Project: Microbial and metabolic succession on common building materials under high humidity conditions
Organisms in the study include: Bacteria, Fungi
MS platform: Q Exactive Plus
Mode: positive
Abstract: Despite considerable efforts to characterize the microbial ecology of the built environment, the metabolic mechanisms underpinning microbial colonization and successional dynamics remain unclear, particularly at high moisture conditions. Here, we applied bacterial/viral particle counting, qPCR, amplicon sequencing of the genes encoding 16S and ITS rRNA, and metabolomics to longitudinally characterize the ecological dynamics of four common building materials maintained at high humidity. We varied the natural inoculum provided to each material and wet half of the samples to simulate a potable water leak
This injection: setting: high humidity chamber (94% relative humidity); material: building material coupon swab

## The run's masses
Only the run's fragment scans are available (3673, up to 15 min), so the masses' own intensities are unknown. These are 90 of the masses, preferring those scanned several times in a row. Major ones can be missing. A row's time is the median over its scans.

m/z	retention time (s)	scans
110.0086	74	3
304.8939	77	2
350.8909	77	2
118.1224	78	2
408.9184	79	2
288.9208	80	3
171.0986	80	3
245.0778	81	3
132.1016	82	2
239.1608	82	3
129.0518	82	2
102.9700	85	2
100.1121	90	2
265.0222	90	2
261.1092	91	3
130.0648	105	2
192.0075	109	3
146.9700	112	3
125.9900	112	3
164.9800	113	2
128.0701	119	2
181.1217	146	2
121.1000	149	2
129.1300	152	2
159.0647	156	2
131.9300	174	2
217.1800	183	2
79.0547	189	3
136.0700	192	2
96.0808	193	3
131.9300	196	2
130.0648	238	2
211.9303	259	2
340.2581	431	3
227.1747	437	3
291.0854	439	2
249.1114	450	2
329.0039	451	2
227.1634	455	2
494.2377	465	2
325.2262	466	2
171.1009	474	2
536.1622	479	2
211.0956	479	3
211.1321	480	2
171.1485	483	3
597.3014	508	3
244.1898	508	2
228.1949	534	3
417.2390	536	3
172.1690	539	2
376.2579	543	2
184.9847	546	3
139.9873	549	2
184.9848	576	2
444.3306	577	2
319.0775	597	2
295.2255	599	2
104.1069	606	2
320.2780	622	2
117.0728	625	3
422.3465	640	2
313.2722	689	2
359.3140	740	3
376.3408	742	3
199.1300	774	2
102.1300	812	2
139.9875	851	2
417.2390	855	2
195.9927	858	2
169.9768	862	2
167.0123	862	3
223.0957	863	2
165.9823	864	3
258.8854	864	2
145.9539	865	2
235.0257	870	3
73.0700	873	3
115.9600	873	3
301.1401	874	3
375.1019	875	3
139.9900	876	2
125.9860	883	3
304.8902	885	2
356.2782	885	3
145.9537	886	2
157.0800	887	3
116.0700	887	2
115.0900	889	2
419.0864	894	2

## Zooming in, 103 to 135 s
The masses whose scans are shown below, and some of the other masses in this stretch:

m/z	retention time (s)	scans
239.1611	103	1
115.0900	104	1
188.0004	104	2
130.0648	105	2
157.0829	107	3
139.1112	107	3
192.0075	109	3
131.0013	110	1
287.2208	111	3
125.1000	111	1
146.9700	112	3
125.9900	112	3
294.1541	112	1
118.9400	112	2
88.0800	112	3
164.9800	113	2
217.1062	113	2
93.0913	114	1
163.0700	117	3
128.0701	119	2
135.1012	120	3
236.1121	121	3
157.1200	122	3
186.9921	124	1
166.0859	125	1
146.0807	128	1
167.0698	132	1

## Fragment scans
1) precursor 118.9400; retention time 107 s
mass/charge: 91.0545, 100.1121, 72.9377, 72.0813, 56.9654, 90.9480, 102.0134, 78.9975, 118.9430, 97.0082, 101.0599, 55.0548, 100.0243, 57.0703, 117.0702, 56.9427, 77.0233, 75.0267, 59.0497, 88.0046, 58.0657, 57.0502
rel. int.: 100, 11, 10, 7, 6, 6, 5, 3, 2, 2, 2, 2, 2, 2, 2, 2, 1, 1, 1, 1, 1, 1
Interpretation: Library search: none. No formula scored well.

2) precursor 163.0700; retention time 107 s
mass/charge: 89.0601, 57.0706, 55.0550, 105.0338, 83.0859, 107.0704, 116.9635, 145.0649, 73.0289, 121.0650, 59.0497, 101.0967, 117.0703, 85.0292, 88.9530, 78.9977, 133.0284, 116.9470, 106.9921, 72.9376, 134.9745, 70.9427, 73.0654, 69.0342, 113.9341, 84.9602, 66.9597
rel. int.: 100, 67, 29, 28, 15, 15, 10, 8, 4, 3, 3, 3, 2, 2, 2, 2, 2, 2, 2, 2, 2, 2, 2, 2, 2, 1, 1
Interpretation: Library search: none. Ranked ion formulas (unconfirmed): C5H11N2O4+ 0.43. Small ions: 107.0704 C4H11O3+, 89.0601 C4H9O2+. Possible markers: 89.0601 (polyethylene glycol unit).

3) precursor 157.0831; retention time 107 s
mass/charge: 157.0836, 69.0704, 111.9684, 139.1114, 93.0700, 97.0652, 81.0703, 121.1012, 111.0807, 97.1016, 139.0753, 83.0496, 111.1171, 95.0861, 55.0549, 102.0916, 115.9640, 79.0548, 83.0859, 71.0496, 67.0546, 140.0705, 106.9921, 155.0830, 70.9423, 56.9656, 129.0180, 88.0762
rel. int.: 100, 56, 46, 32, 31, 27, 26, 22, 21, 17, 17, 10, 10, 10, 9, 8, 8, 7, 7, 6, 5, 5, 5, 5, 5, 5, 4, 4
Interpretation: Ion formula probably C6H14NaO3+. A better scan would help confirm this.

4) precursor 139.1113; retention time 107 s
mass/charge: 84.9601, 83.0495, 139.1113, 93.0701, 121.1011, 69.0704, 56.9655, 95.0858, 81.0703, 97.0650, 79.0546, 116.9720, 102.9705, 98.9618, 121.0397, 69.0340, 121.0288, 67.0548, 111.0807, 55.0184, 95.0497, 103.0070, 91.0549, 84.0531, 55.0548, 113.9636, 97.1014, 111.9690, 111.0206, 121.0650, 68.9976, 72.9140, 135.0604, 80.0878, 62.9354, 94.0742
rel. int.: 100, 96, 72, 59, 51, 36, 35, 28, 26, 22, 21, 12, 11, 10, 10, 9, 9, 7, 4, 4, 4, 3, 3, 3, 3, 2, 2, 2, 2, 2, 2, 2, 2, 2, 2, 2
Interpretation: Ion formula C9H15O+; adduct and structure open.
Peaks: 67.0548: C5H7+ (loss of C4H8O); 69.0340: C4H5O+ (loss of C5H10); 69.0704: C5H9+ (loss of C4H6O); 79.0546: C6H7+ (loss of C3H8O); 81.0703: C6H9+ (loss of C3H6O); 83.0495: C5H7O+ (loss of C4H8); 93.0701: C7H9+ (loss of C2H6O); 95.0858: C7H11+ (loss of C2H4O); 97.0650: C6H9O+ (loss of C3H6); 121.1011: C9H13+ (loss of H2O); 139.1113: precursor
Possible structures for C9H14O [M+H]+ (probability): Trans,cis-2,6-Nonadienal, CCC=CCCC=CC=O 0.14; 7-methyloct-6-en-1-yn-3-ol, C#CC(O)CCC=C(C)C 0.05; CC(C)C1C=CC(=O)CC1 0.05; something else 0.76

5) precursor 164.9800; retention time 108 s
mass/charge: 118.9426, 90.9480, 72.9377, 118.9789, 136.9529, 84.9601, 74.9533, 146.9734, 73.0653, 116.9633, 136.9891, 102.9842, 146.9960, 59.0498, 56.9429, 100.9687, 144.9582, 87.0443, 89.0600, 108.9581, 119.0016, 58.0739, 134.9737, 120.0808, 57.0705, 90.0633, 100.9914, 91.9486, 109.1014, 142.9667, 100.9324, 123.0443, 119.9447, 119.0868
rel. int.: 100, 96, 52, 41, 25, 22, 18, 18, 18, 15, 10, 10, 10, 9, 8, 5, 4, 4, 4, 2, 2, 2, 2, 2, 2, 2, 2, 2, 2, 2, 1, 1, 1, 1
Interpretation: Likely inorganic or metal-containing ion.

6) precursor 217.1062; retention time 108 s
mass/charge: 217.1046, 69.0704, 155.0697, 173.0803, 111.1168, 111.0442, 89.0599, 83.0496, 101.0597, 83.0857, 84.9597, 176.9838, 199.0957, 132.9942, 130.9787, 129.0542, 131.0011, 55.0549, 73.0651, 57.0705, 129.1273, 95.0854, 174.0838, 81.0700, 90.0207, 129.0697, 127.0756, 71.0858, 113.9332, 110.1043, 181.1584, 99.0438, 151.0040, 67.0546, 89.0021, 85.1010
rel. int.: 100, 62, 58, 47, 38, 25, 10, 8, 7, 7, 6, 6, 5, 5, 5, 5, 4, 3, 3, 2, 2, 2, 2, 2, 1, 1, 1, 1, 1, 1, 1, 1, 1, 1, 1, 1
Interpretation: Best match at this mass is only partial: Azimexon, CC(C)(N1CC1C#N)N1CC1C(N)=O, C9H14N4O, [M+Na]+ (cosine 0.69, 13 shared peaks). Ranked ion formulas (unconfirmed): C10H17O5+ 0.77; C9H14N4NaO+ 0.23. The first would be C10H16O5 as [M+H]+. Assuming C10H17O5+: fragments: 199.0957 C10H15O4+, 173.0803 C8H13O4+, 155.0697 C8H11O3+, 129.0542 C6H9O3+, 111.1168 C8H15+, 111.0442 C6H7O2+, 101.0597 C5H9O2+, 89.0599 C4H9O2+, 83.0857 C6H11+, 83.0496 C5H7O+, 73.0651 C4H9O+, 69.0704 C5H9+, 55.0549 C4H7+.

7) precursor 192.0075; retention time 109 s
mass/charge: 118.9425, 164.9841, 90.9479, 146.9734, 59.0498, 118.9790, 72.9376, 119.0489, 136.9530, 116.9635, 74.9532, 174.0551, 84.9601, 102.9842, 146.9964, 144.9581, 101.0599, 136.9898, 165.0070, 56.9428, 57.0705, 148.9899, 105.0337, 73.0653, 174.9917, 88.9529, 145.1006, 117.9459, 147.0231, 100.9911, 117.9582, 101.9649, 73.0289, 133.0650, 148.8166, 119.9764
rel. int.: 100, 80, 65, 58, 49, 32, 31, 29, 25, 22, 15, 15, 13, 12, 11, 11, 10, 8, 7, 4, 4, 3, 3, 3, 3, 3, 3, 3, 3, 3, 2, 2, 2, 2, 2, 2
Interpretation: Likely inorganic or metal-containing ion.

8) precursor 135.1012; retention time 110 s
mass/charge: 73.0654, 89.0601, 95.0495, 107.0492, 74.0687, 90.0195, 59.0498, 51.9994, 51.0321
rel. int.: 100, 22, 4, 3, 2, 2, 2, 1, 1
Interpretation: [M+H]+ of C6H14O3, probably 2-(2-Ethoxyethoxy)ethanol, CCOCCOCCO. Likely class: Organooxygen compounds.
Peaks: 73.0654: C4H9O+ from *CCOCC; 89.0601: C4H9O2+ (loss of C2H6O)
Possible structures for C6H14O3 [M+H]+ (probability): 2-(2-Ethoxyethoxy)ethanol, CCOCCOCCO 0.80; something else 0.20

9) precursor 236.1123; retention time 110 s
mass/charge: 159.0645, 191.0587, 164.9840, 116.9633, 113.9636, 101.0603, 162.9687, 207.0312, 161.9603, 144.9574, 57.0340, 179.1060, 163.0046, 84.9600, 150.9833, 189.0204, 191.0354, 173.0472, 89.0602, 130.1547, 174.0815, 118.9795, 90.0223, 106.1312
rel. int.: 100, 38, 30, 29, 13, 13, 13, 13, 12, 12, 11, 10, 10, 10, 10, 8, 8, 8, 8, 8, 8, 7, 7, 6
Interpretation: Tentatively triacetin, CC(=O)OCC(COC(C)=O)OC(C)=O or a related isomer (C9H14O6, [M+NH4]+).

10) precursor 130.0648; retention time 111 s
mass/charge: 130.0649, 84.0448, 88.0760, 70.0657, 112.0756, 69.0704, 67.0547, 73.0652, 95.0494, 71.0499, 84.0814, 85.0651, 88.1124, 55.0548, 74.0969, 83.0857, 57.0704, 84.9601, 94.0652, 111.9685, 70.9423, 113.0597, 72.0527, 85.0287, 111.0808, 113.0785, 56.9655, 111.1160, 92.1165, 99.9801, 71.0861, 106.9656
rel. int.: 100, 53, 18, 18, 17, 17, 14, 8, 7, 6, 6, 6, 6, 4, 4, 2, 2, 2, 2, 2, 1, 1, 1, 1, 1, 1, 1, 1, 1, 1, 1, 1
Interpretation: Ion formula probably C9H8N+. This spectrum alone may not be enough to confirm it.

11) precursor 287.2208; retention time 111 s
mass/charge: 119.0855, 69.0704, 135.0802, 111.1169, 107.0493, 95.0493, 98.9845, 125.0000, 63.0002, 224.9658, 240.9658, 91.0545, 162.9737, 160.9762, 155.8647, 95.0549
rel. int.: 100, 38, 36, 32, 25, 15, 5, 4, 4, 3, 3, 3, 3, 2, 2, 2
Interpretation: [M+H]+ of C16H30O4, probably 2,2,4-Trimethyl-1,3-pentadienol diisobutyrate, CC(C)C(=O)OCC(C)(C)C(OC(=O)C(C)C)C(C)C.
Peaks: 69.0704: C5H9+; 95.0493: C6H7O+; 107.0493: C7H7O+; 111.1169: C8H15+; 119.0855: C9H11+; 135.0802: C9H11O+
Possible structures for C16H30O4 [M+H]+ (probability): 2,2,4-Trimethyl-1,3-pentadienol diisobutyrate, CC(C)C(=O)OCC(C)(C)C(OC(=O)C(C)C)C(C)C 0.81; something else 0.19

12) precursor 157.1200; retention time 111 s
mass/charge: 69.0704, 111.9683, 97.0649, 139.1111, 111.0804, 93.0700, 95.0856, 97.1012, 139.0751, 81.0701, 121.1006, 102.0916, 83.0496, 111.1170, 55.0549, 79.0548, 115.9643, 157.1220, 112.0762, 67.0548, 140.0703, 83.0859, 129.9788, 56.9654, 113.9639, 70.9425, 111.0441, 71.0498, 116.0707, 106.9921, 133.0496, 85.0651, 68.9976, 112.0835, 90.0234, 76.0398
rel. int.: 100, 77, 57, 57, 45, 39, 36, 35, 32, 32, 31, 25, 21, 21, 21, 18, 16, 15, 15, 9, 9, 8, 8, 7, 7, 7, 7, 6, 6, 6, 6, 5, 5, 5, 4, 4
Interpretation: Ion formula C9H17O2+; adduct and structure open.
Peaks: 55.0549: C4H7+; 67.0548: C5H7+ (loss of C4H10O2); 69.0704: C5H9+ (loss of C4H8O2); 71.0498: C4H7O+ (loss of C5H10O); 79.0548: C6H7+; 81.0701: C6H9+ (loss of C3H8O2); 83.0496: C5H7O+ (loss of C4H10O); 83.0859: C6H11+ (loss of C3H6O2); 85.0651: C5H9O+ (loss of C4H8O); 93.0700: C7H9+; 95.0856: C7H11+ (loss of C2H6O2); 97.0649: C6H9O+ (loss of C3H8O); 97.1012: C7H13+ (loss of C2H4O2); 111.0804: C7H11O+ (loss of C2H6O); 111.1170: C8H15+ (loss of CH2O2); 121.1006: C9H13+ (loss of 2 H2O); 139.1111: C9H15O+ (loss of H2O); 157.1220: precursor

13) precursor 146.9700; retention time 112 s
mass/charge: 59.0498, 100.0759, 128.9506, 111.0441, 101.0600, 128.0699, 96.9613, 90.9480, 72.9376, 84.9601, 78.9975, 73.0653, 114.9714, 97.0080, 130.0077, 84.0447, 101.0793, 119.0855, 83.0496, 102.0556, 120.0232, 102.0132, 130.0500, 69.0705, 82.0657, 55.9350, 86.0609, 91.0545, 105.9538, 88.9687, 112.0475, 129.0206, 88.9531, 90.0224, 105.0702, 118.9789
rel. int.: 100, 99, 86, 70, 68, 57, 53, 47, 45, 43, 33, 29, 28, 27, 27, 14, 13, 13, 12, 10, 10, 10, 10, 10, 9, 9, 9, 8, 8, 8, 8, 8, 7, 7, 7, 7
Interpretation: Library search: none. No formula scored well.

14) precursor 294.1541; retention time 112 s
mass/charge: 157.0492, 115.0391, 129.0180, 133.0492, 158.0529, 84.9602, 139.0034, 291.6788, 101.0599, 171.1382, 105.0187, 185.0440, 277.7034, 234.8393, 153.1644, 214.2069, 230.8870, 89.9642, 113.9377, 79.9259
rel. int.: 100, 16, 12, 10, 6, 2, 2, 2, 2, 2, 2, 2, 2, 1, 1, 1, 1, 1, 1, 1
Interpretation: [M+NH4]+ of C12H20O7, probably Triethyl citrate, CCOC(=O)CC(O)(CC(=O)OCC)C(=O)OCC. Likely class: Carboxylic acids and derivatives.
Peaks: 115.0391: C5H7O3+; 129.0180: C5H5O4+; 133.0492: C5H9O4+; 157.0492: C7H9O4+
Possible structures for C12H20O7 [M+NH4]+ (probability): Triethyl citrate, CCOC(=O)CC(O)(CC(=O)OCC)C(=O)OCC 0.87; something else 0.13

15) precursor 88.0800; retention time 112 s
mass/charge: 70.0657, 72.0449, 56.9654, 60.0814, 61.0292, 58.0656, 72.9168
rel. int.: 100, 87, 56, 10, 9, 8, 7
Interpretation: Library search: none. No formula scored well.

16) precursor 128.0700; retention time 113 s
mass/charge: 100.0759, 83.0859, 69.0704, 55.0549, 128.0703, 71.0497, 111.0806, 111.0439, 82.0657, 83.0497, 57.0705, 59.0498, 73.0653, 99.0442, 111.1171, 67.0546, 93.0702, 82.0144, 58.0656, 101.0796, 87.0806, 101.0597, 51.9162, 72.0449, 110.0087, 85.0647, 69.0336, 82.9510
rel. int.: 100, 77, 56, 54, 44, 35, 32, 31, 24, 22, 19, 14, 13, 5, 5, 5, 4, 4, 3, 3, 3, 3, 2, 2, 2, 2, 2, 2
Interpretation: Ion formula C6H10NO2+; adduct and structure open.
Peaks: 55.0549: C4H7+ (loss of C2H3NO2); 57.0705: C4H9+ (loss of C2HNO2); 59.0498: C3H7O+ (loss of C3H3NO); 67.0546: C5H7+ (loss of CH3NO2); 69.0704: C5H9+ (loss of CHNO2); 71.0497: C4H7O+ (loss of C2H3NO); 73.0653: C4H9O+ (loss of C2HNO); 82.0657: C5H8N+ (loss of CH2O2); 83.0497: C5H7O+ (loss of CH3NO); 99.0442: C5H7O2+ (loss of CH3N); 100.0759: C5H10NO+ (loss of CO); 111.0439: C6H7O2+ (loss of NH3); 128.0703: precursor

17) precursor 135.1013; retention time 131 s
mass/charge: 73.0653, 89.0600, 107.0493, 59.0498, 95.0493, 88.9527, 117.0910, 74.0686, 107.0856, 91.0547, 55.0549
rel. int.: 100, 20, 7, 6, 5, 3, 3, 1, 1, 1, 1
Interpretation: [M+H]+ of C6H14O3, probably 2-(2-Ethoxyethoxy)ethanol, CCOCCOCCO. Likely class: Organooxygen compounds.
Peaks: 59.0498: C3H7O+ (loss of C3H8O2); 73.0653: C4H9O+ from *CCOCC; 89.0600: C4H9O2+ (loss of C2H6O)
Possible structures for C6H14O3 [M+H]+ (probability): 2-(2-Ethoxyethoxy)ethanol, CCOCCOCCO 0.80; something else 0.20

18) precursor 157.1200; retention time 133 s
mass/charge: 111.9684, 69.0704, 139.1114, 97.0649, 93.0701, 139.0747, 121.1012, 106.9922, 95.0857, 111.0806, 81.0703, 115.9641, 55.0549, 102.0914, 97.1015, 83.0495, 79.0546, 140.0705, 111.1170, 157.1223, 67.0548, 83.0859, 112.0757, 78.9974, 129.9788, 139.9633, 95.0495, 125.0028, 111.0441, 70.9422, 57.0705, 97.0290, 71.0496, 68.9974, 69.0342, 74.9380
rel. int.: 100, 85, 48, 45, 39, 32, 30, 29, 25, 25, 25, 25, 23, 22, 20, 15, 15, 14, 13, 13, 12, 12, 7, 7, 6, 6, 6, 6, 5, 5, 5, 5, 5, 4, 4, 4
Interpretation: Ion formula C9H17O2+; adduct and structure open.
Peaks: 55.0549: C4H7+; 57.0705: C4H9+; 67.0548: C5H7+ (loss of C4H10O2); 69.0704: C5H9+ (loss of C4H8O2); 71.0496: C4H7O+ (loss of C5H10O); 79.0546: C6H7+; 81.0703: C6H9+ (loss of C3H8O2); 83.0495: C5H7O+ (loss of C4H10O); 83.0859: C6H11+ (loss of C3H6O2); 93.0701: C7H9+; 95.0495: C6H7O+; 95.0857: C7H11+ (loss of C2H6O2); 97.0649: C6H9O+ (loss of C3H8O); 97.1015: C7H13+ (loss of C2H4O2); 111.0806: C7H11O+ (loss of C2H6O); 111.1170: C8H15+ (loss of CH2O2); 121.1012: C9H13+ (loss of 2 H2O); 139.1114: C9H15O+ (loss of H2O); 157.1223: precursor

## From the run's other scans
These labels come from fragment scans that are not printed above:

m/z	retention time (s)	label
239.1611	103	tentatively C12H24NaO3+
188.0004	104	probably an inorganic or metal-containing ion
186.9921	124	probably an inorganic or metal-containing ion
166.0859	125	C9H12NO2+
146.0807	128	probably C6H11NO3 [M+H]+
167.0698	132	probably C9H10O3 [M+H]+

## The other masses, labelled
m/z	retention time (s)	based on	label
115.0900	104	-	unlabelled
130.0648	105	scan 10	tentatively C9H8N+
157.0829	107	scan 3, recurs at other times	tentatively C6H14NaO3+ (perhaps background, or a peak's tail)
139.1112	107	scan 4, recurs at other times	C9H15O+ (perhaps background, or a peak's tail)
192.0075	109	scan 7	probably an inorganic or metal-containing ion
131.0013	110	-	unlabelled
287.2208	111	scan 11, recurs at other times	likely 2,2,4-Trimethyl-1,3-pentadienol diisobutyrate, C16H30O4 [M+H]+, usually a lab contaminant (perhaps background, or a peak's tail)
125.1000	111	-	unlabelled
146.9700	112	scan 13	unlabelled
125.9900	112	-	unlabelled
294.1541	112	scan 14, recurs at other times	likely Triethyl citrate, C12H20O7 [M+NH4]+, usually a lab contaminant (perhaps background, or a peak's tail)
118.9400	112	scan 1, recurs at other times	unlabelled (perhaps background, or a peak's tail)
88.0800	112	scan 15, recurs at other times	unlabelled (perhaps background, or a peak's tail)
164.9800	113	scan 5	probably an inorganic or metal-containing ion
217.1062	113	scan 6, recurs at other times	unlabelled (perhaps background, or a peak's tail)
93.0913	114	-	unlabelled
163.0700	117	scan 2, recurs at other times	unlabelled (perhaps background, or a peak's tail)
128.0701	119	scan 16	C6H10NO2+
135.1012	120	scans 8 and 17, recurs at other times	likely 2-(2-Ethoxyethoxy)ethanol, C6H14O3 [M+H]+, usually a lab contaminant (perhaps background, or a peak's tail)
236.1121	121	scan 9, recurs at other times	tentatively triacetin or an isomer, C9H14O6 [M+NH4]+ (perhaps background, or a peak's tail)
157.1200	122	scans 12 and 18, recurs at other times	C9H17O2+ (perhaps background, or a peak's tail)